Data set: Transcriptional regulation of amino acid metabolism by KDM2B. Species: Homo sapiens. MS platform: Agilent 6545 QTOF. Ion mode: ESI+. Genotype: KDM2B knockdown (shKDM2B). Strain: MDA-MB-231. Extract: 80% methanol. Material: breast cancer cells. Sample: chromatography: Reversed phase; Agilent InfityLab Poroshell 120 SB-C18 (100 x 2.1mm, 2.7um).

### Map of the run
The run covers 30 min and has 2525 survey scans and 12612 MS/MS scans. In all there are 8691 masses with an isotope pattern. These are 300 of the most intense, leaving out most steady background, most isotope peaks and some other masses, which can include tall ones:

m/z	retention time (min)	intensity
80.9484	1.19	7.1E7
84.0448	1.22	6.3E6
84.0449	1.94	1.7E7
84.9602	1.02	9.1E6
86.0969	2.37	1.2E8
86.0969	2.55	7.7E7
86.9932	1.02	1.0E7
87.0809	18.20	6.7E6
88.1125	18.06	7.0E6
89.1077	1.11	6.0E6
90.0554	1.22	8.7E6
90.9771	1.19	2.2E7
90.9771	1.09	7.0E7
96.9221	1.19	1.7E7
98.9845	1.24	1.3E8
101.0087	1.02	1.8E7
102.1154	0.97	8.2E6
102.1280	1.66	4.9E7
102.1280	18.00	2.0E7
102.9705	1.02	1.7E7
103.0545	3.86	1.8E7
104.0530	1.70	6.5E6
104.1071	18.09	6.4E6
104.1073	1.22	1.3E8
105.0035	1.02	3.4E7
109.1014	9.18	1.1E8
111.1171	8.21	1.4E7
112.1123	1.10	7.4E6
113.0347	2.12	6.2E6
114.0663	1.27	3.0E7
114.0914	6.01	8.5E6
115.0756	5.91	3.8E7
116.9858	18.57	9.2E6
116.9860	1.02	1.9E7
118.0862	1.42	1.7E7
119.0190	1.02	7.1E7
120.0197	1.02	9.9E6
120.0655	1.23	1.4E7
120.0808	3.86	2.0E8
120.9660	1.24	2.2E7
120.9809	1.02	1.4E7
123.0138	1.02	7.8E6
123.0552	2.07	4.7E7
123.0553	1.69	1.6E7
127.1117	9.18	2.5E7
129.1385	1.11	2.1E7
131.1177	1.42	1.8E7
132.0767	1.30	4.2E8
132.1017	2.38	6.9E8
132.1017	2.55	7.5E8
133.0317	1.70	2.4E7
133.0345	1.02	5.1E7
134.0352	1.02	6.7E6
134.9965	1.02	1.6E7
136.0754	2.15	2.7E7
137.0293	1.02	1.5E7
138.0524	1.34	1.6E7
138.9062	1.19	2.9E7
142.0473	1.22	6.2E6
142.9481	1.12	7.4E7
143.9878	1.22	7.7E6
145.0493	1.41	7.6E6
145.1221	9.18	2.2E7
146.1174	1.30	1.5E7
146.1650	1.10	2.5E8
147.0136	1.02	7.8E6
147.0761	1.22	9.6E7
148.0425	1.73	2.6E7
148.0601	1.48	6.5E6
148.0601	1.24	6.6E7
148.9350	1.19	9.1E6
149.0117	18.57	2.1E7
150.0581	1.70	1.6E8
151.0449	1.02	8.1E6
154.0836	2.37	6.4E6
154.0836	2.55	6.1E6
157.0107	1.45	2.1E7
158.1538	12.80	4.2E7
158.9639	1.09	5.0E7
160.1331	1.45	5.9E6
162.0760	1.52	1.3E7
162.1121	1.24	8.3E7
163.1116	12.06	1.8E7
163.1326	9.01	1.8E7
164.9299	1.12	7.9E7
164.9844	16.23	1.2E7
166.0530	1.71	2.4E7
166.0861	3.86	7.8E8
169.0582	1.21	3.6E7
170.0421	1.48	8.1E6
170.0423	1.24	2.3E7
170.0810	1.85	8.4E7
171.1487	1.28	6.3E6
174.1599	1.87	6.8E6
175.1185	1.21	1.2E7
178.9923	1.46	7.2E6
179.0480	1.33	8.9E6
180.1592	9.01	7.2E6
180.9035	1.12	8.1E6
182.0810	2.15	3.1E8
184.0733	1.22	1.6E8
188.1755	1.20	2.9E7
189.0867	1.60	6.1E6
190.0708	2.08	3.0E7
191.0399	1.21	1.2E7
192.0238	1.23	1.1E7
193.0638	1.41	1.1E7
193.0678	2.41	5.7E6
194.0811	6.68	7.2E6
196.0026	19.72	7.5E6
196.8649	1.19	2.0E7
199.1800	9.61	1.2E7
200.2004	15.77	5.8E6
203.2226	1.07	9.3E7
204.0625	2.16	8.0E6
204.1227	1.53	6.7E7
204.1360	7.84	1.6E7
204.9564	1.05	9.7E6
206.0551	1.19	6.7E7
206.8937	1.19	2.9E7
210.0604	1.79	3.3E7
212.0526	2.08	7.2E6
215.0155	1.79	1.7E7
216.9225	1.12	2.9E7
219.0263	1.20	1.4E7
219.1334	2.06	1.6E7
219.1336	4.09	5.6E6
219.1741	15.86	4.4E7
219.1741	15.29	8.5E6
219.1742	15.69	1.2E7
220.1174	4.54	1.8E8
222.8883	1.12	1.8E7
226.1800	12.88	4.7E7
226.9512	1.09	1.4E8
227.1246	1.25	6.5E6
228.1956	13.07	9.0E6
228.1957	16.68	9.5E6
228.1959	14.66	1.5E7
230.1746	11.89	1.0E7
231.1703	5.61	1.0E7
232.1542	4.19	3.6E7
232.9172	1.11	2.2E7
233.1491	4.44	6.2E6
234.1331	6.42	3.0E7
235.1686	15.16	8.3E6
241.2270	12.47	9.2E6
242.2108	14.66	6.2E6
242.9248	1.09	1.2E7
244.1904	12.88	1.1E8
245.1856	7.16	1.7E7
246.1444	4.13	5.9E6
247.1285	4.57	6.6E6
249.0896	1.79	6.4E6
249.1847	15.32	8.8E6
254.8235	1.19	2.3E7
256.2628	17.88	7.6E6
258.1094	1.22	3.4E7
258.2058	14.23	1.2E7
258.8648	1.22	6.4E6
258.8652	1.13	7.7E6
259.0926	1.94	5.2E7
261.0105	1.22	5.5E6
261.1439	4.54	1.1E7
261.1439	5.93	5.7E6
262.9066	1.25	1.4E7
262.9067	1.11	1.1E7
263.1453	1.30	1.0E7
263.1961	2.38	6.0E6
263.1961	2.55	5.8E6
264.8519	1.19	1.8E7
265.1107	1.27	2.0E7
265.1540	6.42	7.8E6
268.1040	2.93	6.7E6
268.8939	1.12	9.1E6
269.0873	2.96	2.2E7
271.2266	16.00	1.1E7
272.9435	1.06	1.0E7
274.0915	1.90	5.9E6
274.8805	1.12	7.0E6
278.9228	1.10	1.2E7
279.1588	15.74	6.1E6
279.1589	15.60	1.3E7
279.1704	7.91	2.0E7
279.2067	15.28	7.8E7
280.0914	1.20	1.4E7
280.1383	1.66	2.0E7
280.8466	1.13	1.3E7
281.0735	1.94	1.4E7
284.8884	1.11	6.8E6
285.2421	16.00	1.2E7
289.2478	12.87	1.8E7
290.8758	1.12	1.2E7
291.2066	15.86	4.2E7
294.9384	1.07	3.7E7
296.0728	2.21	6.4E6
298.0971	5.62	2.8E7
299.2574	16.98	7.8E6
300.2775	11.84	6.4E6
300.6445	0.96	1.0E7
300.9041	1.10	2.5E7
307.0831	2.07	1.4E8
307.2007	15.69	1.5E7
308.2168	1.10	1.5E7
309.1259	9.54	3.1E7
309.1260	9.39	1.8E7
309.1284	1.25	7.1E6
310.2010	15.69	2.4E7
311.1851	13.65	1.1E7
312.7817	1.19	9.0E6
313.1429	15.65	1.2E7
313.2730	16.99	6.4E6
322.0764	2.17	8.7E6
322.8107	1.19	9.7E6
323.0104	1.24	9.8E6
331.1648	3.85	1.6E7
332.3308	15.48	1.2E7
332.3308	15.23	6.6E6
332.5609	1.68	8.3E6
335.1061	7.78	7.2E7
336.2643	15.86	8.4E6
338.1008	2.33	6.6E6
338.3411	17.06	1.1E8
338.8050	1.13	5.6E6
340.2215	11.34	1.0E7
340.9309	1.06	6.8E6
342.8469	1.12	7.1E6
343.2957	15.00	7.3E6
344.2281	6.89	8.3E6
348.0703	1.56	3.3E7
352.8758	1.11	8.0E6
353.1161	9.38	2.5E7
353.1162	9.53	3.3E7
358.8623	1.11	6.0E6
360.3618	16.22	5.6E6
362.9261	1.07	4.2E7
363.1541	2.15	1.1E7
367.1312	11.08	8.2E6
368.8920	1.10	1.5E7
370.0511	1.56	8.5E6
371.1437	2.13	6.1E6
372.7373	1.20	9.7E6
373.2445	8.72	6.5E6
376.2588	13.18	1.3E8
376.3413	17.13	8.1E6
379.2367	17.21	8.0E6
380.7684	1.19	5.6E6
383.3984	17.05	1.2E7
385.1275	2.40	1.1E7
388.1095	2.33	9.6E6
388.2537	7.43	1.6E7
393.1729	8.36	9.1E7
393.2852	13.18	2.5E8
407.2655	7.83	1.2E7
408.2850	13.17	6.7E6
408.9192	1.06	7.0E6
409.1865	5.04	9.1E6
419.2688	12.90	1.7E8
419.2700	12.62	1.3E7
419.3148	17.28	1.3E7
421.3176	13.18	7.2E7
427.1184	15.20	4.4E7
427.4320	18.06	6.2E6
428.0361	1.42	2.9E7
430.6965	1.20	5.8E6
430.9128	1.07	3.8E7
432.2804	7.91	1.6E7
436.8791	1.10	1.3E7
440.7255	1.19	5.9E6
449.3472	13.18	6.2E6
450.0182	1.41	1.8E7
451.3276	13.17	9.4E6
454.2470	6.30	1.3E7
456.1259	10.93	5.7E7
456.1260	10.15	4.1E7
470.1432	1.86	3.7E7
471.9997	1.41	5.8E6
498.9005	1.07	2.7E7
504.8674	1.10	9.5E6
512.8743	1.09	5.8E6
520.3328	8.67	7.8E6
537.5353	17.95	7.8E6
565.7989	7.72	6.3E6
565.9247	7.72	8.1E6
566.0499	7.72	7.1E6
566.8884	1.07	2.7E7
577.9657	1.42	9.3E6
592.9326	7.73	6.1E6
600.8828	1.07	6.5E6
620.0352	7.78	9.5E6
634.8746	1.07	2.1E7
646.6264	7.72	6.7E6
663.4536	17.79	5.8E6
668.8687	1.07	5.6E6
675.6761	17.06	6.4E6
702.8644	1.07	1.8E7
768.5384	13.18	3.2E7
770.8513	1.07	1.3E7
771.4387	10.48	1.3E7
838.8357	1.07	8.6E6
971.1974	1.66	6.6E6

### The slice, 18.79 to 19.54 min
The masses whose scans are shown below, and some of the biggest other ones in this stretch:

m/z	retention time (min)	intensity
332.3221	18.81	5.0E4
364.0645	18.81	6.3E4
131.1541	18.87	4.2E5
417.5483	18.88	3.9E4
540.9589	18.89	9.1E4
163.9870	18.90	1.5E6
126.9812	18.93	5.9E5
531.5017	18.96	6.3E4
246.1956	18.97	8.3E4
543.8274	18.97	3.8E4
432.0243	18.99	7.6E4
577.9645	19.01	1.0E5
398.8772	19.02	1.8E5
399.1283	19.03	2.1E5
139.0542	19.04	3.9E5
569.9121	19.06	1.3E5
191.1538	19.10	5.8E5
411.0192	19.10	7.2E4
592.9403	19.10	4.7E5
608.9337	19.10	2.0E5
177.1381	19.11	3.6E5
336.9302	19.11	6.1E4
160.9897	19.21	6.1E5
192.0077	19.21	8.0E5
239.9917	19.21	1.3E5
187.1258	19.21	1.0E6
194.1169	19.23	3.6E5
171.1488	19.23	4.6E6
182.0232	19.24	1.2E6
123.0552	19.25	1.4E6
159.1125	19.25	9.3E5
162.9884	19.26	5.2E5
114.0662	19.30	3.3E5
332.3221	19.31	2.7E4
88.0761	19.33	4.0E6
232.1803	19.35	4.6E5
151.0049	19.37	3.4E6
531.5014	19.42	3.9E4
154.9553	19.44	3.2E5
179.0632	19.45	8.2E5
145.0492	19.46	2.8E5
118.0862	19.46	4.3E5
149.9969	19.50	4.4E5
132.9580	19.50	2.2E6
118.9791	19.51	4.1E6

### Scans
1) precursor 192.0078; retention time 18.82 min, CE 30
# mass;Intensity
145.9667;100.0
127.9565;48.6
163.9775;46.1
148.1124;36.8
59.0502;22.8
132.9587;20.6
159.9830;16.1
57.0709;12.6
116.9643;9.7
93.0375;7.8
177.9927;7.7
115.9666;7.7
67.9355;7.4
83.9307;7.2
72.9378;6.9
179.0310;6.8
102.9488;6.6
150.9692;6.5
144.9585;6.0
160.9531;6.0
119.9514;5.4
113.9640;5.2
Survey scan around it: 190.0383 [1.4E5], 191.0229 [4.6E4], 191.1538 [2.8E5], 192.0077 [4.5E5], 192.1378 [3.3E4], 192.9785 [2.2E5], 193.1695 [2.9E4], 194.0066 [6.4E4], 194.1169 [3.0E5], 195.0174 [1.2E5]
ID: Likely inorganic or metal-containing ion.

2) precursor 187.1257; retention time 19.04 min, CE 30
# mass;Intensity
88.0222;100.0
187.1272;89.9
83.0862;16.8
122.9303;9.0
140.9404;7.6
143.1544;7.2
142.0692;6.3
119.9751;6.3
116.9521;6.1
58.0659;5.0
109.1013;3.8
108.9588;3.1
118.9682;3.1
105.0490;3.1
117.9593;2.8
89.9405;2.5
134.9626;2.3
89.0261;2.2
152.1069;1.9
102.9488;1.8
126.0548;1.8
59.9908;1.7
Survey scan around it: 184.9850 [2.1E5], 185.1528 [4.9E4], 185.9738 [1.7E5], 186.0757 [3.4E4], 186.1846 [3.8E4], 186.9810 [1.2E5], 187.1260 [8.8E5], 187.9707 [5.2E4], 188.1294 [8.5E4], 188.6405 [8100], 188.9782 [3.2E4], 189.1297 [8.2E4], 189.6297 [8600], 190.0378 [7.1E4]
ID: [M+H]+ of C9H18N2S; best candidate, uncertain: 3-cyclohexyl-1,1-dimethylthiourea, CN(C)C(=S)NC1CCCCC1.
Structure candidates for C9H18N2S [M+H]+, most likely first: 3-cyclohexyl-1,1-dimethylthiourea, CN(C)C(=S)NC1CCCCC1 0.61; not listed 0.39
Fragment ions: 187.1272 C9H19N2S+ (precursor); 143.1544 C8H19N2+ loss of CS; 142.0692 C7H12NS+ loss of C2H7N; 88.0222 C3H6NS+ loss of C6H13N; 83.0862 C6H11+; 58.0659 C3H8N+

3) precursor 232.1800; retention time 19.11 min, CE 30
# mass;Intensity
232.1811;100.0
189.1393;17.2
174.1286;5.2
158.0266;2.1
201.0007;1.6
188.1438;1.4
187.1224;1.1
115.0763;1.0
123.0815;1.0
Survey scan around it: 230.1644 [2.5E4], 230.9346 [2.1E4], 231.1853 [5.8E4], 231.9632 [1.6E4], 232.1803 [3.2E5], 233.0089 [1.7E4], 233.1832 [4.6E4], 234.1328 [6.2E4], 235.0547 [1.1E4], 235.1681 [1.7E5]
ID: Ion formula probably C14H22N3+.
Fragment ions: 232.1811 C14H22N3+ (precursor); 189.1393 C12H17N2+ loss of C2H5N; 188.1438 C13H18N+ loss of CH4N2; 174.1286 C12H16N+ loss of C2H6N2

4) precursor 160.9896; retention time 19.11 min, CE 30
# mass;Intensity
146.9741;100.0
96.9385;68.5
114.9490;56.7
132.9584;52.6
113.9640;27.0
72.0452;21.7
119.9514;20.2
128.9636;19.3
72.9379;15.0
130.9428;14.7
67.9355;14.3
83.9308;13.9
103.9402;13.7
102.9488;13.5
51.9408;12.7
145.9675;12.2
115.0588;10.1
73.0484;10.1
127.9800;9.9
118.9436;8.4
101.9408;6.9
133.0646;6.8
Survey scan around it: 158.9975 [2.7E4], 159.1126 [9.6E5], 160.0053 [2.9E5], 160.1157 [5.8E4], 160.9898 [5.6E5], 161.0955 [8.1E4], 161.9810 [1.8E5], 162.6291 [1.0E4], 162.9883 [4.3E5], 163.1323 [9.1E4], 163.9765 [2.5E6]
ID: Likely inorganic or metal-containing ion.

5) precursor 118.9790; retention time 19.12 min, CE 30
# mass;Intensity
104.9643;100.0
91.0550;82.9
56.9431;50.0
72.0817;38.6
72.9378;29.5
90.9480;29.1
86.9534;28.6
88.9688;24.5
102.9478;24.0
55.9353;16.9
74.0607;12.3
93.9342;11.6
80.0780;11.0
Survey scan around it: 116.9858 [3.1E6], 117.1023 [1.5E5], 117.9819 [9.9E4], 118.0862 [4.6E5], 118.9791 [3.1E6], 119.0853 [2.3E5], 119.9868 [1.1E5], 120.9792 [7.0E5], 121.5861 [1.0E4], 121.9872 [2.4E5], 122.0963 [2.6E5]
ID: Likely inorganic or metal-containing ion.

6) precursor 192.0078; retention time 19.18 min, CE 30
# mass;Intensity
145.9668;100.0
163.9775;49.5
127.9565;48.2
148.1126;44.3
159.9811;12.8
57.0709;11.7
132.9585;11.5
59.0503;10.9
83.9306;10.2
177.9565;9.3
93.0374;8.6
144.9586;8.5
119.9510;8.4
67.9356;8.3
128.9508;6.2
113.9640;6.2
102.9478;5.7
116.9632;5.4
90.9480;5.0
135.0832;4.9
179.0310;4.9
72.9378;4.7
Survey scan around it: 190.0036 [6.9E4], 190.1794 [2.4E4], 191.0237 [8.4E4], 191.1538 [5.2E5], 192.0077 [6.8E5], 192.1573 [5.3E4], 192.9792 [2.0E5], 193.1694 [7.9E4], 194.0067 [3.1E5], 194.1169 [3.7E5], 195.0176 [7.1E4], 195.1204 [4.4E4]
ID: Likely inorganic or metal-containing ion.

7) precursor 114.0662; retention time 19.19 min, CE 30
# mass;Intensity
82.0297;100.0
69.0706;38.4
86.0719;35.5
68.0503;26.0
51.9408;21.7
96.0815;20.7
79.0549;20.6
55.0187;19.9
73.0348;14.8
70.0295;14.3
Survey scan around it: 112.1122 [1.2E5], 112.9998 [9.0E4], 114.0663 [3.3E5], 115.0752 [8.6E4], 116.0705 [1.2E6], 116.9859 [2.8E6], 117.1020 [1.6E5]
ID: Ion formula probably C4H8N3O+.

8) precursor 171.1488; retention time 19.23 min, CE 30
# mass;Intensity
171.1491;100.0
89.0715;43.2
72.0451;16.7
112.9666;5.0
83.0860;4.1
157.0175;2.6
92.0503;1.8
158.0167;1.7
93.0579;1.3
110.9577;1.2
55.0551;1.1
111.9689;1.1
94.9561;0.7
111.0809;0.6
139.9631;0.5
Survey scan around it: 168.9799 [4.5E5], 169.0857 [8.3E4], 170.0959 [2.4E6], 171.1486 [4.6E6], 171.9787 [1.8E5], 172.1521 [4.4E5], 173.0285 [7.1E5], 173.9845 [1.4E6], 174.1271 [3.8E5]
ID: [M+H]+ of C9H18N2O; best candidate, uncertain: 3-Cyclohexyl-1,1-dimethylurea, CN(C)C(=O)NC1CCCCC1.
Structure candidates for C9H18N2O [M+H]+, most likely first: 3-Cyclohexyl-1,1-dimethylurea, CN(C)C(=O)NC1CCCCC1 0.65; not listed 0.35
Fragment ions: 171.1491 C9H19N2O+ (precursor); 92.0503 C6H6N+; 89.0715 C3H9N2O+ loss of C6H10; 83.0860 C6H11+ loss of C3H8N2O; 72.0451 C3H6NO+ loss of C6H13N

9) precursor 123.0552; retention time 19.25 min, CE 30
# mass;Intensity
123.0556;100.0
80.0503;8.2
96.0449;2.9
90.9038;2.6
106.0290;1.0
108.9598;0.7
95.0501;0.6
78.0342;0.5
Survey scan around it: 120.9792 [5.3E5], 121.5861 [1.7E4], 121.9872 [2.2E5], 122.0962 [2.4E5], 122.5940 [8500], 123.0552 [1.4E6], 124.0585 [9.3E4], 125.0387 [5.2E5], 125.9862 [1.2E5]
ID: [M+H]+ of C6H6N2O; best candidate, uncertain: Nicotinamide, NC(=O)c1cccnc1.
Structure candidates for C6H6N2O [M+H]+, most likely first: Nicotinamide, NC(=O)c1cccnc1 0.53; Isonicotinamide, NC(=O)c1ccncc1 0.05; not listed 0.42
Fragment ions: 123.0556 C6H7N2O+ (precursor); 106.0290 C6H4NO+ loss of NH3; 96.0449 C5H6NO+ loss of HCN; 80.0503 C5H6N+ loss of HNCO; 78.0342 C5H4N+ loss of CH3NO

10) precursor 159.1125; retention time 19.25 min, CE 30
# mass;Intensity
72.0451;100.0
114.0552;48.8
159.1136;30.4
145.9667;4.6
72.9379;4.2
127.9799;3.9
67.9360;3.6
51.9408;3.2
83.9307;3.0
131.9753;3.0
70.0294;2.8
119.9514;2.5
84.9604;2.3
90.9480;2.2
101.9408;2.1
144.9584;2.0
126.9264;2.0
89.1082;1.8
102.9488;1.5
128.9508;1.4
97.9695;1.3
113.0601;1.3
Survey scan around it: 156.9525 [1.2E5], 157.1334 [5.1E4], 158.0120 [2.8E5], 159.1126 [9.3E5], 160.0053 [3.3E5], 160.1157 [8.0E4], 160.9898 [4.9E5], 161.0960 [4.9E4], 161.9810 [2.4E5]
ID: [M+H]+ of C7H14N2O2; best candidate, uncertain: N,N-dimethylmorpholine-4-carboxamide, CN(C)C(=O)N1CCOCC1.
Structure candidates for C7H14N2O2 [M+H]+, most likely first: N,N-dimethylmorpholine-4-carboxamide, CN(C)C(=O)N1CCOCC1 0.53; not listed 0.47
Fragment ions: 159.1136 C7H15N2O2+ (precursor); 114.0552 C5H8NO2+ loss of C2H7N; 72.0451 C3H6NO+ loss of C4H9NO

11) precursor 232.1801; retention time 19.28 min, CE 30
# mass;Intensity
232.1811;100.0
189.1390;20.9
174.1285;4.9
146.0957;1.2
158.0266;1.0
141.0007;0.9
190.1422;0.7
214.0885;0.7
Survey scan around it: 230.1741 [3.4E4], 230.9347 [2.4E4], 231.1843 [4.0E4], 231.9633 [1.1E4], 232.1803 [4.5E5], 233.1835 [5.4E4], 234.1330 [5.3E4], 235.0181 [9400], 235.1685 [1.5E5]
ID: Ion formula probably C14H22N3+.
Fragment ions: 232.1811 C14H22N3+ (precursor); 189.1390 C12H17N2+ loss of C2H5N; 174.1285 C12H16N+ loss of C2H6N2

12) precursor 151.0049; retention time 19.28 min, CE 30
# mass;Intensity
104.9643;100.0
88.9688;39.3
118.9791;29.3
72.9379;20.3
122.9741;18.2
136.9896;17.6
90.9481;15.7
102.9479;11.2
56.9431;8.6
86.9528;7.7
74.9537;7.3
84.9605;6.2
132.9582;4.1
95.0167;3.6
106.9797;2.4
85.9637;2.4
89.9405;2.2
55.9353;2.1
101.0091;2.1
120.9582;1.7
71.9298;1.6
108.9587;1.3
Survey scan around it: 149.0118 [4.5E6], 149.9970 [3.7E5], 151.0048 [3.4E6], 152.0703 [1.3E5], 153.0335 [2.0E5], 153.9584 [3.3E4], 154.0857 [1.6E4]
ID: Likely inorganic or metal-containing ion.

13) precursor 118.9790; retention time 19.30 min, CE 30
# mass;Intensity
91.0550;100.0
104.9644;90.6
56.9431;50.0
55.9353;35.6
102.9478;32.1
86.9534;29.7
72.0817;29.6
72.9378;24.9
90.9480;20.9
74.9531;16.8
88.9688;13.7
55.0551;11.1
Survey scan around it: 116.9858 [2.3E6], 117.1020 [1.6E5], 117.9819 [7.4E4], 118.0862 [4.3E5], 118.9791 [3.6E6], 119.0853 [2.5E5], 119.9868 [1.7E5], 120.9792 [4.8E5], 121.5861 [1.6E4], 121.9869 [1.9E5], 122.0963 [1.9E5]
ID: Likely inorganic or metal-containing ion.

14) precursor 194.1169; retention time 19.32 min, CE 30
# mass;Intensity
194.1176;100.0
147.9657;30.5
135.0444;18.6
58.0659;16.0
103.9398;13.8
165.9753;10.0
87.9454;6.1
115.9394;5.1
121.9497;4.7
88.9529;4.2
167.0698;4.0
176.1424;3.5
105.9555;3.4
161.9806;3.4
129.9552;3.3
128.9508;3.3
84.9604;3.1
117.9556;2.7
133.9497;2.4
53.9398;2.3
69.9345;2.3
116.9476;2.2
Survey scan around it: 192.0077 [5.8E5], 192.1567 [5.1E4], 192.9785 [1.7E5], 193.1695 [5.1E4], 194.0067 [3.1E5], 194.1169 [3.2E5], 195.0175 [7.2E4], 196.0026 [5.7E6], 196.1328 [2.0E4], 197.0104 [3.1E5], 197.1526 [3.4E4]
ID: Ion formula probably C11H16NO2+. A better scan would help confirm this.

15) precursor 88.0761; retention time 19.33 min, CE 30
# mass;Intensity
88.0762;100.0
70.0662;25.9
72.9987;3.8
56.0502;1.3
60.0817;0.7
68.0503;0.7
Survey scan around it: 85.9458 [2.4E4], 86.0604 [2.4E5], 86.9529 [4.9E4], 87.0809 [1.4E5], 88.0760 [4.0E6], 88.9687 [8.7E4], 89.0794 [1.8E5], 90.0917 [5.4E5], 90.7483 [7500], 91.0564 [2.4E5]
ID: Ion formula C4H10NO+; adduct and structure open.
Structure candidates, most likely first: Diethanolamine, OCCNCCO as [M+H-H2O]+ 0.28; 1,2-dimethylaziridin-2-ol, CN1CC1(C)O as [M+H]+ 0.05; 2-(1-Aziridinyl)ethanol, OCCN1CC1 as [M+H]+ 0.04; not listed 0.63
Fragment ions: 88.0762 C4H10NO+ (precursor); 70.0662 C4H8N+ loss of H2O; 56.0502 C3H6N+ loss of CH4O

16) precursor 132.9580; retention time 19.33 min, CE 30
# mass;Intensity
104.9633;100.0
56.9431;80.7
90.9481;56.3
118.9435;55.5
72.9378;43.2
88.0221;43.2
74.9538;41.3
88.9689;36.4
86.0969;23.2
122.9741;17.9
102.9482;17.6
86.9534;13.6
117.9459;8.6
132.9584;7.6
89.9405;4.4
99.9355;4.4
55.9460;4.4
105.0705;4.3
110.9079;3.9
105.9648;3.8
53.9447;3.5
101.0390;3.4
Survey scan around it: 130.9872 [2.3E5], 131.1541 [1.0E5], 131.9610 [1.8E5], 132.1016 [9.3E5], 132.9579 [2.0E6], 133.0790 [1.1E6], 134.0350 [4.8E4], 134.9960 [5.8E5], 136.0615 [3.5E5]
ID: Likely inorganic or metal-containing ion.

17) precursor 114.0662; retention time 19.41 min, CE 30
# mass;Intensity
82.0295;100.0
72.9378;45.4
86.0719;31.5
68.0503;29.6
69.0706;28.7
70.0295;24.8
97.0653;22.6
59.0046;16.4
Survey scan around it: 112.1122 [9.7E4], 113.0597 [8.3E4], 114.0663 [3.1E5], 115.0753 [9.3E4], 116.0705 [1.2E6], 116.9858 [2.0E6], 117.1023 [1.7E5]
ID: Ion formula probably C4H8N3O+.

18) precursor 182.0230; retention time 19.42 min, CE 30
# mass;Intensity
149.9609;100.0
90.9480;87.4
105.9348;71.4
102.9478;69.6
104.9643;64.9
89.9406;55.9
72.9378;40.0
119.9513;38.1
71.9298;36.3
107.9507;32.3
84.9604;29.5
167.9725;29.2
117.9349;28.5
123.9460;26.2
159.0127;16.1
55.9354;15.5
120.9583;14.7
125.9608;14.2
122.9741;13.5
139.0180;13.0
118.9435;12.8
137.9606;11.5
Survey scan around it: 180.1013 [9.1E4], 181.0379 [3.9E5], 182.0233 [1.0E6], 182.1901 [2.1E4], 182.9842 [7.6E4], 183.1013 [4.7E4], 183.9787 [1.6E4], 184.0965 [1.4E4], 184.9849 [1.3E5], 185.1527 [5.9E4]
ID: Likely inorganic or metal-containing ion.

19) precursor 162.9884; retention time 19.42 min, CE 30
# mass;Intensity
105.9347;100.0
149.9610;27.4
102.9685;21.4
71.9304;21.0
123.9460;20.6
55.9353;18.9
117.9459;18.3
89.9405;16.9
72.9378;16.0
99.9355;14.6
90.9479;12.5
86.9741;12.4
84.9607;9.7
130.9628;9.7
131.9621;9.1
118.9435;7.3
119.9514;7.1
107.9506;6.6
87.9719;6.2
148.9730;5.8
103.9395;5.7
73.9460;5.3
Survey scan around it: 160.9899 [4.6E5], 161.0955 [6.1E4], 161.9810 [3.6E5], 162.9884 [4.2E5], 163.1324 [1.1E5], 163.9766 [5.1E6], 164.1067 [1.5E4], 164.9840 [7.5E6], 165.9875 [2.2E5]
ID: Likely inorganic or metal-containing ion.

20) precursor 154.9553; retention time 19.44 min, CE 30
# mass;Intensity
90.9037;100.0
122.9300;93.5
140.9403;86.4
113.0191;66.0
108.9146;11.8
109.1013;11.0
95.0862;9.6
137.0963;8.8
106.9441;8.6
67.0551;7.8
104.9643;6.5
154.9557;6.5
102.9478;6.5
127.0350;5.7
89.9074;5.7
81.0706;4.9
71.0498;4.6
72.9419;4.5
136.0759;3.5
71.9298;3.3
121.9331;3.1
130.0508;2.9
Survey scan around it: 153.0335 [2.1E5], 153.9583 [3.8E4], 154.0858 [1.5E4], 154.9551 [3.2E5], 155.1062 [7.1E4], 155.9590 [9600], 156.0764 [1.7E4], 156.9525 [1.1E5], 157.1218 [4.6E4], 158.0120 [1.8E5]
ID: Losses from the precursor: CH4O to 122.9300, C2H6O to 108.9146. No formula scored well. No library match.

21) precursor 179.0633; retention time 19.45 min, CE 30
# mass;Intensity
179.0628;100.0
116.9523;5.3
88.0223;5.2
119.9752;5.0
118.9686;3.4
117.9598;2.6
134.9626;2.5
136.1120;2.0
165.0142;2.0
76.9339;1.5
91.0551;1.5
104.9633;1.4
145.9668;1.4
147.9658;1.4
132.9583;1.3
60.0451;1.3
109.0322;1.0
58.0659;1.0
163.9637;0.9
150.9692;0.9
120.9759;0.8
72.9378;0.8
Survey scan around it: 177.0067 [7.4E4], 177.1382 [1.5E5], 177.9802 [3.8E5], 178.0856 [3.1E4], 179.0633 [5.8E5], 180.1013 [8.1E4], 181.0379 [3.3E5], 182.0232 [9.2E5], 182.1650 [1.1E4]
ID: Likely inorganic or metal-containing ion. A better scan would help confirm this.

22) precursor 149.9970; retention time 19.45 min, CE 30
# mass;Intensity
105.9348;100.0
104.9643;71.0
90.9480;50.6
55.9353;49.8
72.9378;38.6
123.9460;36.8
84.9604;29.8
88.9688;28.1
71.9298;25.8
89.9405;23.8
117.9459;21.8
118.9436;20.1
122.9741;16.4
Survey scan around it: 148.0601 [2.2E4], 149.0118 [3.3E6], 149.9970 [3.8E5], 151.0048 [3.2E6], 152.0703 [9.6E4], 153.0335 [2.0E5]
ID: Likely inorganic or metal-containing ion.

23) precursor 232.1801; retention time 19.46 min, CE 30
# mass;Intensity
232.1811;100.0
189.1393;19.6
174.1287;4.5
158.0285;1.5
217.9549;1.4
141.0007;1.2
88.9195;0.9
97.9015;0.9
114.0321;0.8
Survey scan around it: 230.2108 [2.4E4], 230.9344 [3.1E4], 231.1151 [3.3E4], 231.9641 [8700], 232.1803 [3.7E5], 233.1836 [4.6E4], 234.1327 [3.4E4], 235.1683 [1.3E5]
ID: Ion formula probably C14H22N3+.
Fragment ions: 232.1811 C14H22N3+ (precursor); 189.1393 C12H17N2+ loss of C2H5N; 174.1287 C12H16N+ loss of C2H6N2

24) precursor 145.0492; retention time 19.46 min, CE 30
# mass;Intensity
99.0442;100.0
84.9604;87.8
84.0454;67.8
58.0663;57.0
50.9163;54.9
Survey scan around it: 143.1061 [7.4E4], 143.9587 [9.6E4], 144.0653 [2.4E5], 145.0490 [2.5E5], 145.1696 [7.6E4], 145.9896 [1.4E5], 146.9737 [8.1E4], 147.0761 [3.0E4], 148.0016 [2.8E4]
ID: Ion formula C6H9O4+; adduct and structure open. Possibly formed in the source. Much of the strong signal is not assigned to this ion.

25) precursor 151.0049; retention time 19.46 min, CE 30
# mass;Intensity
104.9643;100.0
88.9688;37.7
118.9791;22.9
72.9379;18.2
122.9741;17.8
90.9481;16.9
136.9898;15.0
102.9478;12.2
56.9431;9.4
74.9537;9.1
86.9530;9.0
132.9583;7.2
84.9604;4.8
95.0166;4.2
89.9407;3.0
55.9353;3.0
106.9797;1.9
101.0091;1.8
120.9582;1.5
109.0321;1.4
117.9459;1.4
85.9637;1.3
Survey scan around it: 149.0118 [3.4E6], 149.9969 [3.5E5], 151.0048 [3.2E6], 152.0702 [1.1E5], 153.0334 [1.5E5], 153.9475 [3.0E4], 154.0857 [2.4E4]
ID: Likely inorganic or metal-containing ion.

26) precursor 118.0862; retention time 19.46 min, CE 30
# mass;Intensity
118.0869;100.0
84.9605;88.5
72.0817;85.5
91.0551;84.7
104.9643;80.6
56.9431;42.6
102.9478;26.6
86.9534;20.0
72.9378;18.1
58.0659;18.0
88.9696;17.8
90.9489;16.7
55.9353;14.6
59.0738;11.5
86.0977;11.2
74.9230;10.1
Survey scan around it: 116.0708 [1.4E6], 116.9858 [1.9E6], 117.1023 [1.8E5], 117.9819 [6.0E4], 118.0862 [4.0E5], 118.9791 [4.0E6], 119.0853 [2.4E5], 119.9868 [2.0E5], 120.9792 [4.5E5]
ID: Ion formula C5H12NO2+; adduct and structure open. Much of the strong signal is not assigned to this ion.

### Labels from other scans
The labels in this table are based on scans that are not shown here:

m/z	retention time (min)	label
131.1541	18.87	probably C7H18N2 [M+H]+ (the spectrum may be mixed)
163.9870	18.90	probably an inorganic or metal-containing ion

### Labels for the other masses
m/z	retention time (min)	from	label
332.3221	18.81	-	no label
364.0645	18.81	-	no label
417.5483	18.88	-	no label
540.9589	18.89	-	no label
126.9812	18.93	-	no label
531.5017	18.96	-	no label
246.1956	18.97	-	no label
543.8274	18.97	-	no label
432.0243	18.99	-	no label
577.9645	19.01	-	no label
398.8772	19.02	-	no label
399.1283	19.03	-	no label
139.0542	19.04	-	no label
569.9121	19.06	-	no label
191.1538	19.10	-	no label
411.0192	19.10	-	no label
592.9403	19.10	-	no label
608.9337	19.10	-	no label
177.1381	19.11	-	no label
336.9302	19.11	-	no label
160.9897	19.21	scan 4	probably an inorganic or metal-containing ion
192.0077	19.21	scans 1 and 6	probably an inorganic or metal-containing ion
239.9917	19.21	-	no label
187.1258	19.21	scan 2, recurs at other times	tentatively 3-cyclohexyl-1,1-dimethylthiourea, C9H18N2S [M+H]+ (perhaps background, or a peak's tail)
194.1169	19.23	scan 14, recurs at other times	tentatively C11H16NO2+ (perhaps background, or a peak's tail)
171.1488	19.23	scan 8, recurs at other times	tentatively 3-Cyclohexyl-1,1-dimethylurea, C9H18N2O [M+H]+ (perhaps background, or a peak's tail)
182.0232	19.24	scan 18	probably an inorganic or metal-containing ion
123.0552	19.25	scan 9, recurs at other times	tentatively Nicotinamide, C6H6N2O [M+H]+ (perhaps background, or a peak's tail)
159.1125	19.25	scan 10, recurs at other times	tentatively N,N-dimethylmorpholine-4-carboxamide, C7H14N2O2 [M+H]+ (perhaps background, or a peak's tail)
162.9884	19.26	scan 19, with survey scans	probably an isotope peak of 160.9897
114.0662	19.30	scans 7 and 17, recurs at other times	tentatively C4H8N3O+ (perhaps background, or a peak's tail)
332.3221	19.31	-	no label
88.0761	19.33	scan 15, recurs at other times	C4H10NO+ (perhaps background, or a peak's tail)
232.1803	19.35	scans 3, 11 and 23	tentatively C14H22N3+
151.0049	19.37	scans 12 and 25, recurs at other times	probably an inorganic or metal-containing ion (perhaps background, or a peak's tail)
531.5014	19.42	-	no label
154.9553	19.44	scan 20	no label
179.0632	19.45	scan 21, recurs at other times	probably an inorganic or metal-containing ion (perhaps background, or a peak's tail)
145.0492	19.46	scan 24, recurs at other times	probably C6H9O4+ (the spectrum may be mixed) (perhaps background, or a peak's tail)
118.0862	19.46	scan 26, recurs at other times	probably C5H12NO2+ (the spectrum may be mixed) (perhaps background, or a peak's tail)
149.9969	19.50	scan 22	probably an inorganic or metal-containing ion
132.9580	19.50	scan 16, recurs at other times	probably an inorganic or metal-containing ion (perhaps background, or a peak's tail)
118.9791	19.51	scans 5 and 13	probably an inorganic or metal-containing ion